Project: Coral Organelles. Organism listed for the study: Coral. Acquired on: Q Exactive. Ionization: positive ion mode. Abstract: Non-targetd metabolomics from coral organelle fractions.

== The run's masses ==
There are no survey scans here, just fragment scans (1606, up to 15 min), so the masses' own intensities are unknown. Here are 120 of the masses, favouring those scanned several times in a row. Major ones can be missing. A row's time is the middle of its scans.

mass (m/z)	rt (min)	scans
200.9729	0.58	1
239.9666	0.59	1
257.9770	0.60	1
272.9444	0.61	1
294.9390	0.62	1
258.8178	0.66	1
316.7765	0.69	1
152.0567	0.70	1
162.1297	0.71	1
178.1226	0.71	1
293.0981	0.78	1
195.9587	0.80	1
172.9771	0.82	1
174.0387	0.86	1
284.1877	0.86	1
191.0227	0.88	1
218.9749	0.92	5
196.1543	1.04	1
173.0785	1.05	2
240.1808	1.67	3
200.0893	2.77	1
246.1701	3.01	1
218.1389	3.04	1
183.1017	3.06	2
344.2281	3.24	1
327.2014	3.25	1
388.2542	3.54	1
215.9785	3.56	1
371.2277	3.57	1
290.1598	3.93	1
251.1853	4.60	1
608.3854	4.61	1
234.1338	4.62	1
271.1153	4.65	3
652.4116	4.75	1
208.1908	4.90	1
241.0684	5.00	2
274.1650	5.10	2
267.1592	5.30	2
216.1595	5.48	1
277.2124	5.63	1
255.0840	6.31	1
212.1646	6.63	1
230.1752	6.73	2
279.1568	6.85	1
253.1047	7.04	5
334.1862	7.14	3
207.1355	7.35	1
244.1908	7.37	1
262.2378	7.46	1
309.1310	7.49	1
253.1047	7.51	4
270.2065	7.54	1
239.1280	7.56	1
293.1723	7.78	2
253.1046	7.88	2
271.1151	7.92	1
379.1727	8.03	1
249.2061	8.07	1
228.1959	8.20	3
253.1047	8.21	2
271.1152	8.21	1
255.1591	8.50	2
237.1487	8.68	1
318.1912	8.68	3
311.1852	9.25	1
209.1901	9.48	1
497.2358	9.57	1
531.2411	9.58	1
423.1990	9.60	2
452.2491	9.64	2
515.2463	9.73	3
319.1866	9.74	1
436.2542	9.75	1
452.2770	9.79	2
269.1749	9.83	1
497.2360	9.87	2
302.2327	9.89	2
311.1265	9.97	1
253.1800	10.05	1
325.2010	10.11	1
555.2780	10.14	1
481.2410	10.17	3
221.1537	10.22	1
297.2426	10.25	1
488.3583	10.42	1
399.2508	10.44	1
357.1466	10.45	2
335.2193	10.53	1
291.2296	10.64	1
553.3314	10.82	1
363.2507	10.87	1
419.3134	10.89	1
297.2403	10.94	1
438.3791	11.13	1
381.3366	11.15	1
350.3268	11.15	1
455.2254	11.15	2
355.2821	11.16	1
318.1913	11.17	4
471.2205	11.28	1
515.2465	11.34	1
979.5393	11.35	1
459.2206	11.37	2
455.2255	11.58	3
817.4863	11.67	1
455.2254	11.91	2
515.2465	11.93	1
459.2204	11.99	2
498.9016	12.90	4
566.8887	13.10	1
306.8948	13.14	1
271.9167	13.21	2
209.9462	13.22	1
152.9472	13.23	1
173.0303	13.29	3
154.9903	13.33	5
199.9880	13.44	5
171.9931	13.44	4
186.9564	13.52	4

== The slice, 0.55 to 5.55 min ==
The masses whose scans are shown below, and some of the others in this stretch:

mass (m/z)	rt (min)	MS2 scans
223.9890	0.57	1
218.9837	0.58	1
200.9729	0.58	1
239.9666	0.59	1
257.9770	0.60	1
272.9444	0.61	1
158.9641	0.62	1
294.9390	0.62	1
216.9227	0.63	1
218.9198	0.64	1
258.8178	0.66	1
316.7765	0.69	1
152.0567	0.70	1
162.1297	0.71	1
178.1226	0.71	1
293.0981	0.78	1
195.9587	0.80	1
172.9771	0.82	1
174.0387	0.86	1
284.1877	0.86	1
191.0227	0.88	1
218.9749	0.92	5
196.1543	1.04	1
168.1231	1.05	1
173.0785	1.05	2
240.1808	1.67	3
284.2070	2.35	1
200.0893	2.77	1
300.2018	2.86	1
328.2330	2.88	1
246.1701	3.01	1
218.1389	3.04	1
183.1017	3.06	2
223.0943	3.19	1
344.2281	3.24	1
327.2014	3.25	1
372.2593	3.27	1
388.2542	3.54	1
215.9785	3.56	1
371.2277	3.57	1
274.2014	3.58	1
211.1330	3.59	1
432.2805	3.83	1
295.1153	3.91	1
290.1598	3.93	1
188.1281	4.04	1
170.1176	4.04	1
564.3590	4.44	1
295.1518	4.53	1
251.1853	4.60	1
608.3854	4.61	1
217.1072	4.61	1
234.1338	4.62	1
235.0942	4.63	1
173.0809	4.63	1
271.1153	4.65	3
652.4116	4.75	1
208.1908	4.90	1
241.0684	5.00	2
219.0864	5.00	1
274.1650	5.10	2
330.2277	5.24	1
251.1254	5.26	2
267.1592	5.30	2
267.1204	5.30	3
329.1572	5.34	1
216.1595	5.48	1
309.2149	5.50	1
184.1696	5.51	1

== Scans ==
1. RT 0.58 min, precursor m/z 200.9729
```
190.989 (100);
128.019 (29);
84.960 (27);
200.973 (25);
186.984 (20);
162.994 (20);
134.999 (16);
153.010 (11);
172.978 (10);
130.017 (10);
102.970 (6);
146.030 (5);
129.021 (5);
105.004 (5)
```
Likely calcium adduct ion: CaC8H3NO3+. A better scan would help confirm this. Estimated probability 0.91.

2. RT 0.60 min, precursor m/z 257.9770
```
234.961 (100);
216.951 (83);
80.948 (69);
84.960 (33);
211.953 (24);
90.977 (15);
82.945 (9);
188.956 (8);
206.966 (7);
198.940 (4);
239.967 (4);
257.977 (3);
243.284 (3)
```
Reads as inorganic or metal-containing ion. Estimated probability 0.80.

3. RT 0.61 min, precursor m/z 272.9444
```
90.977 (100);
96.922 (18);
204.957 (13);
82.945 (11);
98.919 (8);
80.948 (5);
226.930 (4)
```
Reads as inorganic or metal-containing ion. Estimated probability 0.80.

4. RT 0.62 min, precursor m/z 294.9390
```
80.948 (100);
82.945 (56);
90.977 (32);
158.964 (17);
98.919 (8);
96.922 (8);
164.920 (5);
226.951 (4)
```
Reads as salt cluster ion. Estimated probability 0.80.

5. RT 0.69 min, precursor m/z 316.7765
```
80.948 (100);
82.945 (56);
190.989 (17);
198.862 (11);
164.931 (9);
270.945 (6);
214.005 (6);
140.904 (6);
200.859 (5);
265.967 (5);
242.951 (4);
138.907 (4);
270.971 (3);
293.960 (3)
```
Reads as inorganic or metal-containing ion. Estimated probability 0.80.

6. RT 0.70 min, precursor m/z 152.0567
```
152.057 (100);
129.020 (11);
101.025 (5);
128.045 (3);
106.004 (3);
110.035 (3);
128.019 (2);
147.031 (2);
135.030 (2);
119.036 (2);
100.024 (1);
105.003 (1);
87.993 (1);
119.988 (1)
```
Losses from the precursor: NH3 to 135.030. Ion formula C5H6N5O+; adduct and structure open.

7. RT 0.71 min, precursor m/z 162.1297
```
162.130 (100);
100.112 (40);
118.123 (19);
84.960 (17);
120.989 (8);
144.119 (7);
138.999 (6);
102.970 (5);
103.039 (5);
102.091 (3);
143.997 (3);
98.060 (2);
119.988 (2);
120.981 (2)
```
Losses from the precursor: H2O to 144.119. By mass alone: 100.112 C6H14N+. Formula: undetermined. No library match.

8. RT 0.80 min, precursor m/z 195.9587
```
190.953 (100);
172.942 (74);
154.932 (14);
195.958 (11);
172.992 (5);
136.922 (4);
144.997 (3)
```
Reads as inorganic or metal-containing ion. Estimated probability 0.80.

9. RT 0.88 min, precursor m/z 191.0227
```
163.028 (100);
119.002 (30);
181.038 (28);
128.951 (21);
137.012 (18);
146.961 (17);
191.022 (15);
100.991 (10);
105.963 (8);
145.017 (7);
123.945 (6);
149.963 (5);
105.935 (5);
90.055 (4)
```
Reads as metal adduct ion. Estimated probability 0.63.

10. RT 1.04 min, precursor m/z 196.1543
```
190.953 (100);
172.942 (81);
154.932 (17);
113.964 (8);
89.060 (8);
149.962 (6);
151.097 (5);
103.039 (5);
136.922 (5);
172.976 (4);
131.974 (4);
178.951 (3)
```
Reads as inorganic or metal-containing ion. Estimated probability 0.80.

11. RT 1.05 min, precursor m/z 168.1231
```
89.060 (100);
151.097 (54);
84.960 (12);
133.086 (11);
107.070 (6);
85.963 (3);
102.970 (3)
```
Losses from the precursor: NH3 to 151.097, H2O + NH3 to 133.086. [M+NH4]+ of C6H14O4, probably Triethylene glycol, OCCOCCOCCO. Estimated probability 0.81.
Chance of each structure for C6H14O4 [M+NH4]+:
Triethylene glycol, OCCOCCOCCO, p=0.81
other, p=0.19

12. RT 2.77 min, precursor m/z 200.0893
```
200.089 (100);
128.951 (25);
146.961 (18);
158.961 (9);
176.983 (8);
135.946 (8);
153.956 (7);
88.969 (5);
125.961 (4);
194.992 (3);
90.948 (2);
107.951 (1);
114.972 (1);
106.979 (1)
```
Reads as inorganic or metal-containing ion. Estimated probability 0.80.

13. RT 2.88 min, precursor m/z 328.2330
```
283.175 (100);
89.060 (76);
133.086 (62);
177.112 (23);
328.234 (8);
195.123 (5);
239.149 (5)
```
Losses from the precursor: C2H7N to 283.175. [M+NH4]+ of C14H30O7; best candidate, uncertain: CCOCCOCCOCCOCCOCCOCCO. Estimated probability 0.63. Likely class: Organooxygen compounds.
Chance of each structure for C14H30O7 [M+NH4]+:
CCOCCOCCOCCOCCOCCOCCO, p=0.63
other, p=0.37

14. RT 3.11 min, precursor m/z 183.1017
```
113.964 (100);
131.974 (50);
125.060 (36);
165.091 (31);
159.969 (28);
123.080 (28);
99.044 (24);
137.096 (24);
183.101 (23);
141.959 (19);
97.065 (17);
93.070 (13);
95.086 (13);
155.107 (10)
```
Losses from the precursor: H2O to 165.091, CH2O2 to 137.096. Assigned product ions: 165.091 C10H13O2+, 125.060 C7H9O2+. Ion C10H15O3+, likely [M+H]+ of C10H14O3; structure open.

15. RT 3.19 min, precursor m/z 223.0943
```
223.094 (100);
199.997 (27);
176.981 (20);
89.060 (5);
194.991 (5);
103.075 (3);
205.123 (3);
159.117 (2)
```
Assigned ions: 103.075 C5H11O2+, 89.060 C4H9O2+. Tentative composition C10H16NaO4+.

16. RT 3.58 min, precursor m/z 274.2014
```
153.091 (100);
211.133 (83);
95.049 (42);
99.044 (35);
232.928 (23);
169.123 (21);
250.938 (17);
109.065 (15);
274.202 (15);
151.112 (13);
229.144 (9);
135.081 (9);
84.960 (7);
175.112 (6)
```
Ion C14H28NO4+, likely [M+NH4]+ of C14H24O4; structure open. A better scan would help confirm this. Estimated probability 0.70.

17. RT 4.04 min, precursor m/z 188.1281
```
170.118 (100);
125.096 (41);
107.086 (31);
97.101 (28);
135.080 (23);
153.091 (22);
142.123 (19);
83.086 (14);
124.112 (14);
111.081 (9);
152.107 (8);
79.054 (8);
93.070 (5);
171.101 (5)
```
Losses from the precursor: H2O to 170.118, H2O + NH3 to 153.091, CH2O2 to 142.123, CH2O2 + H2O to 124.112. [M+H]+ of C9H17NO3; best candidate, uncertain: 9-amino-9-oxononanoic acid, NC(=O)CCCCCCCC(=O)O. Estimated probability 0.53. Likely class: Fatty Acyls.
Chance of each structure for C9H17NO3 [M+H]+:
9-amino-9-oxononanoic acid, NC(=O)CCCCCCCC(=O)O, p=0.53
8-amino-7-oxononanoic acid, CC(N)C(=O)CCCCCC(=O)O, p=0.07
8-amino-2-methyl-8-oxooctanoic acid, CC(CCCCCC(N)=O)C(=O)O, p=0.05
other, p=0.35

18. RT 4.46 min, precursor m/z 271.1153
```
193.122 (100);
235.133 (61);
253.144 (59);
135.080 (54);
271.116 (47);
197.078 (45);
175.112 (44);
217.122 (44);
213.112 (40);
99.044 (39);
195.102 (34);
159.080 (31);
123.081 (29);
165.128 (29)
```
Tentative composition C11H20NaO6+. This ion alone may not settle the call. Estimated probability 0.85.

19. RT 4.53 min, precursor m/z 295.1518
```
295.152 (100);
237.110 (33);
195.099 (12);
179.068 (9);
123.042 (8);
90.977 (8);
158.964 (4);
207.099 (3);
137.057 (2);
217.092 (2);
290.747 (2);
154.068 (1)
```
Fragments: 237.110 C11H18NaO4+, 207.099 C10H16NaO3+, 195.099 C9H16NaO3+. Tentative composition C14H24NaO5+. Estimated probability 0.58.

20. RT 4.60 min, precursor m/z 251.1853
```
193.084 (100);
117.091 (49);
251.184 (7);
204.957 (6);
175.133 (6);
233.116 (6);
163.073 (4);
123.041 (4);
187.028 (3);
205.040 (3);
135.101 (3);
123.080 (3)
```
Tentative composition C12H27O5+. The call may need more than this one scan.

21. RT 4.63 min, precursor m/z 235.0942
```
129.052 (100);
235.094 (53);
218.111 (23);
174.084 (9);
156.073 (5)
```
Ion C11H16NaO4+, likely [M+Na]+ of C11H16O4; structure open. Estimated probability 0.87. Likely class: Benzene and substituted derivatives.

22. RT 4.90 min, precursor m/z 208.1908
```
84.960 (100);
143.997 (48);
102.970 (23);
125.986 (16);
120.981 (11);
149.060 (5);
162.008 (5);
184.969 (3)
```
Tentative composition C10H26NO3+. The call may need more than this one scan. Some main peaks are unassigned, so the spectrum may be mixed.

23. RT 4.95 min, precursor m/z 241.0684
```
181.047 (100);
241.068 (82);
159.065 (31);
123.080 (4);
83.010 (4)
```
Losses from the precursor: C2H4O2 to 181.047. [M+Na]+ of C9H14O6, probably triacetin, CC(=O)OCC(COC(C)=O)OC(C)=O. Estimated probability 0.89. Likely class: Glycerolipids.
Chance of each structure for C9H14O6 [M+Na]+:
triacetin, CC(=O)OCC(COC(C)=O)OC(C)=O, p=0.89
other, p=0.11

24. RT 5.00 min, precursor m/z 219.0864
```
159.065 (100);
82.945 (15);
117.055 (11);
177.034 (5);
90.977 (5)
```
Comes out with scan 23, and the two masses fit one molecule, C9H14O6, as [M+Na]+ there and [M+H]+ here. Losses from the precursor: C2H4O2 to 159.065. [M+H]+ of C9H14O6, probably triacetin, CC(=O)OCC(COC(C)=O)OC(C)=O. Estimated probability 0.71.
Chance of each structure for C9H14O6 [M+H]+:
triacetin, CC(=O)OCC(COC(C)=O)OC(C)=O, p=0.71
2,2-diacetyloxypropyl acetate, CC(=O)OCC(C)(OC(C)=O)OC(C)=O, p=0.07
1,1-diacetyloxypropan-2-yl acetate, CC(=O)OC(C)C(OC(C)=O)OC(C)=O, p=0.07
[2-acetyloxy-2-(2-oxopropoxy)ethyl] acetate, CC(=O)COC(COC(C)=O)OC(C)=O, p=0.03
other, p=0.12

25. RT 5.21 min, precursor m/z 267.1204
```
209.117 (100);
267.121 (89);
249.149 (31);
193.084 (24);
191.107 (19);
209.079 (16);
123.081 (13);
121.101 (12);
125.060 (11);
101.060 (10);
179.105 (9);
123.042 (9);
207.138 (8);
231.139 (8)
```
Tentative composition C12H20NaO5+. Estimated probability 0.65.

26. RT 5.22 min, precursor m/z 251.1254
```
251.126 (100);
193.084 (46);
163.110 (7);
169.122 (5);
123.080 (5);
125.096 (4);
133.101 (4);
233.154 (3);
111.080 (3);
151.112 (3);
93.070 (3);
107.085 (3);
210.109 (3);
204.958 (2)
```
Ion C12H20NaO4+, likely [M+Na]+ of C12H20O4; structure open. A better scan would help confirm this. Estimated probability 0.89.

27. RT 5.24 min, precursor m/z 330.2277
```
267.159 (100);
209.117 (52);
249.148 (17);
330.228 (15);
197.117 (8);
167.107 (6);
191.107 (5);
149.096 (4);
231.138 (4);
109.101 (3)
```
[M+NH4]+ of C17H28O5, probably Arteether, CCOC1OC2OC3(C)CCC4C(C)CCC(C1C)C24OO3. Estimated probability 0.86.
Chance of each structure for C17H28O5 [M+NH4]+:
Arteether, CCOC1OC2OC3(C)CCC4C(C)CCC(C1C)C24OO3, p=0.86
other, p=0.14

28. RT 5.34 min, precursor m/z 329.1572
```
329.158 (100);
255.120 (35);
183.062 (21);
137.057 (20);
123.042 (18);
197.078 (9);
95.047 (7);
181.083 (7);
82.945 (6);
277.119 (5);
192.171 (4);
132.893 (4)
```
Fragment formulas: 255.120 C11H20NaO5+, 183.062 C7H12NaO4+. Ion C14H26NaO7+, likely [M+Na]+ of C14H26O7; structure open. Estimated probability 0.80.

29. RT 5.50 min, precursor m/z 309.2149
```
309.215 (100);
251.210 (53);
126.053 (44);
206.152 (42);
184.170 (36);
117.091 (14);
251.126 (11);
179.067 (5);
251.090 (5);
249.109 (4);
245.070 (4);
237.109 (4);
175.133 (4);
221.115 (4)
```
[M+Na]+ of C15H30N2O3; best candidate, uncertain: carboxymethyl-dimethyl-[3-(octanoylamino)propyl]azanium, CCCCCCCC(=O)NCCC[N+](C)(C)CC(=O)[O-]. Estimated probability 0.68. Likely class: Carboxylic acids and derivatives.
Chance of each structure for C15H30N2O3 [M+Na]+:
carboxymethyl-dimethyl-[3-(octanoylamino)propyl]azanium, CCCCCCCC(=O)NCCC[N+](C)(C)CC(=O)[O-], p=0.68
other, p=0.32

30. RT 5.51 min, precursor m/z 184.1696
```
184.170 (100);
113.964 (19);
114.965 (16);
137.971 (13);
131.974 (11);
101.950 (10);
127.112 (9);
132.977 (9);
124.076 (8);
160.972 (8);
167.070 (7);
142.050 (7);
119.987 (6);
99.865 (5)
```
Tentative composition C11H22NO+. A better scan would help confirm this.

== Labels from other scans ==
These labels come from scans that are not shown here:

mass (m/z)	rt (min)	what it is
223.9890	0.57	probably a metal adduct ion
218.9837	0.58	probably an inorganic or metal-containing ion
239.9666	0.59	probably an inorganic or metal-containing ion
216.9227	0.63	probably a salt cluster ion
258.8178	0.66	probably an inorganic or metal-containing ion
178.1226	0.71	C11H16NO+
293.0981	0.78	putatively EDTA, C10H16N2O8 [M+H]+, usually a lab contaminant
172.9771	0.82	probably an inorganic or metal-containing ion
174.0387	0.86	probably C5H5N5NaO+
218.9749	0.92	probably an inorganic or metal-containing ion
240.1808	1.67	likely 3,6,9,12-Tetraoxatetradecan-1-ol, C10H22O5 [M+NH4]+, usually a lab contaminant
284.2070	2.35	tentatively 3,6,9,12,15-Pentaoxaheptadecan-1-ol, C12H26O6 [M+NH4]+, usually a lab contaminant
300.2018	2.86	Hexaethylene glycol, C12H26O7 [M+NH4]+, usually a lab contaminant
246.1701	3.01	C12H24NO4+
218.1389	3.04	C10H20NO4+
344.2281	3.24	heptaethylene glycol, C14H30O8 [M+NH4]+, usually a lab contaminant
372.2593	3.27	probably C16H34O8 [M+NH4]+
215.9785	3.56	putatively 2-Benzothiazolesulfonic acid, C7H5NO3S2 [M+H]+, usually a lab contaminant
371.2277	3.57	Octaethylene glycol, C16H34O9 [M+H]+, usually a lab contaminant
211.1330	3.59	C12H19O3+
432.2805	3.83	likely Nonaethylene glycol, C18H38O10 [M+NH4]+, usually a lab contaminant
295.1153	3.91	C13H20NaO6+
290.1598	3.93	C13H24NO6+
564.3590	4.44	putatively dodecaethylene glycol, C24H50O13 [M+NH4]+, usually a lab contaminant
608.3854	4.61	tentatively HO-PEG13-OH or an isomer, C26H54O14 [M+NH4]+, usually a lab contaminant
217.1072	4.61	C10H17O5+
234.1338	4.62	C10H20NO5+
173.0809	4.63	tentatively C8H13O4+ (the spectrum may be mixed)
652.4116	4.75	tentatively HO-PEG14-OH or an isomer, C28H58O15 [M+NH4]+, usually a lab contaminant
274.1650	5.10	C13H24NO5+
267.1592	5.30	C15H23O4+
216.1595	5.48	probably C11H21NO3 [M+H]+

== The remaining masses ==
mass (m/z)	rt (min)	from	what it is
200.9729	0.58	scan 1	probably a calcium adduct ion
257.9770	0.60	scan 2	probably an inorganic or metal-containing ion
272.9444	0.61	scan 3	probably an inorganic or metal-containing ion
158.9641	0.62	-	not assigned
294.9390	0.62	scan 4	probably a salt cluster ion
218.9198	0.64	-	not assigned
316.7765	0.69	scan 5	probably an inorganic or metal-containing ion
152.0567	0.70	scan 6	probably C5H6N5O+
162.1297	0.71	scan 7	not assigned
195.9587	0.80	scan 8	probably an inorganic or metal-containing ion
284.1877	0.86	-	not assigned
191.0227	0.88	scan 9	probably a metal adduct ion
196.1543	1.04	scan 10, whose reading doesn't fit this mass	not assigned
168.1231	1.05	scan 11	likely Triethylene glycol, C6H14O4 [M+NH4]+, usually a lab contaminant
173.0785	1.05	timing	probably [M+Na]+ of the molecule that gives 168.1231 (likely Triethylene glycol), usually a lab contaminant
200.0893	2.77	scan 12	probably an inorganic or metal-containing ion
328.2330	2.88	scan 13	tentatively CCOCCOCCOCCOCCOCCOCCO, C14H30O7 [M+NH4]+, usually a lab contaminant
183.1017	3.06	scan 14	probably C10H14O3 [M+H]+
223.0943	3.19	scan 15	tentatively C10H16NaO4+
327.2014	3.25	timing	probably [M+H]+ of the molecule that gives 344.2281 (heptaethylene glycol), usually a lab contaminant
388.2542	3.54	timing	probably [M+NH4]+ of the molecule that gives 371.2277 (Octaethylene glycol), usually a lab contaminant
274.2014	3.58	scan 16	probably C14H24O4 [M+NH4]+
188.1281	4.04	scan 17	tentatively 9-amino-9-oxononanoic acid, C9H17NO3 [M+H]+
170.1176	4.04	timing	probably [M+H-H2O]+ of the molecule that gives 188.1281 (tentatively 9-amino-9-oxononanoic acid)
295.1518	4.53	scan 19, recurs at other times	tentatively C14H24NaO5+ (perhaps background, or a peak's tail)
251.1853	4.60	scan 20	tentatively C12H27O5+
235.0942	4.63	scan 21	probably C11H16O4 [M+Na]+
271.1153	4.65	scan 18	tentatively C11H20NaO6+
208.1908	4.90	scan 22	tentatively C10H26NO3+ (the spectrum may be mixed)
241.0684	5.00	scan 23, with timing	probably [M+Na]+ of the molecule that gives 219.0864 (likely triacetin)
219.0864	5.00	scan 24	likely triacetin, C9H14O6 [M+H]+
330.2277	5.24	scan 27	likely Arteether, C17H28O5 [M+NH4]+
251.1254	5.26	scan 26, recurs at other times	probably C12H20O4 [M+Na]+ (perhaps background, or a peak's tail)
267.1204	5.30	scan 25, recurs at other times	tentatively C12H20NaO5+ (perhaps background, or a peak's tail)
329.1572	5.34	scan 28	probably C14H26O7 [M+Na]+
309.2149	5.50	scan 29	tentatively carboxymethyl-dimethyl-[3-(octanoylamino)propyl]azanium, C15H30N2O3 [M+Na]+, usually a lab contaminant
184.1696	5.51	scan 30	tentatively C11H22NO+

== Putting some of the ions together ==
- At 1.05 min, 2 masses probably come from one molecule, likely Triethylene glycol (C6H14O4), usually a lab contaminant: 168.1231 [M+NH4]+ and 173.0785 [M+Na]+.
- At 3.24 min, 2 masses probably come from one molecule, heptaethylene glycol (C14H30O8), usually a lab contaminant: 344.2281 [M+NH4]+ and 327.2014 [M+H]+.
- At 3.57 min, 2 masses probably come from one molecule, Octaethylene glycol (C16H34O9), usually a lab contaminant: 371.2277 [M+H]+ and 388.2542 [M+NH4]+.
- At 4.04 min, 2 masses probably come from one molecule, tentatively 9-amino-9-oxononanoic acid (C9H17NO3): 188.1281 [M+H]+ and 170.1176 [M+H-H2O]+.
- At 5.00 min, 2 masses probably come from one molecule, likely triacetin (C9H14O6): 219.0864 [M+H]+ and 241.0684 [M+Na]+.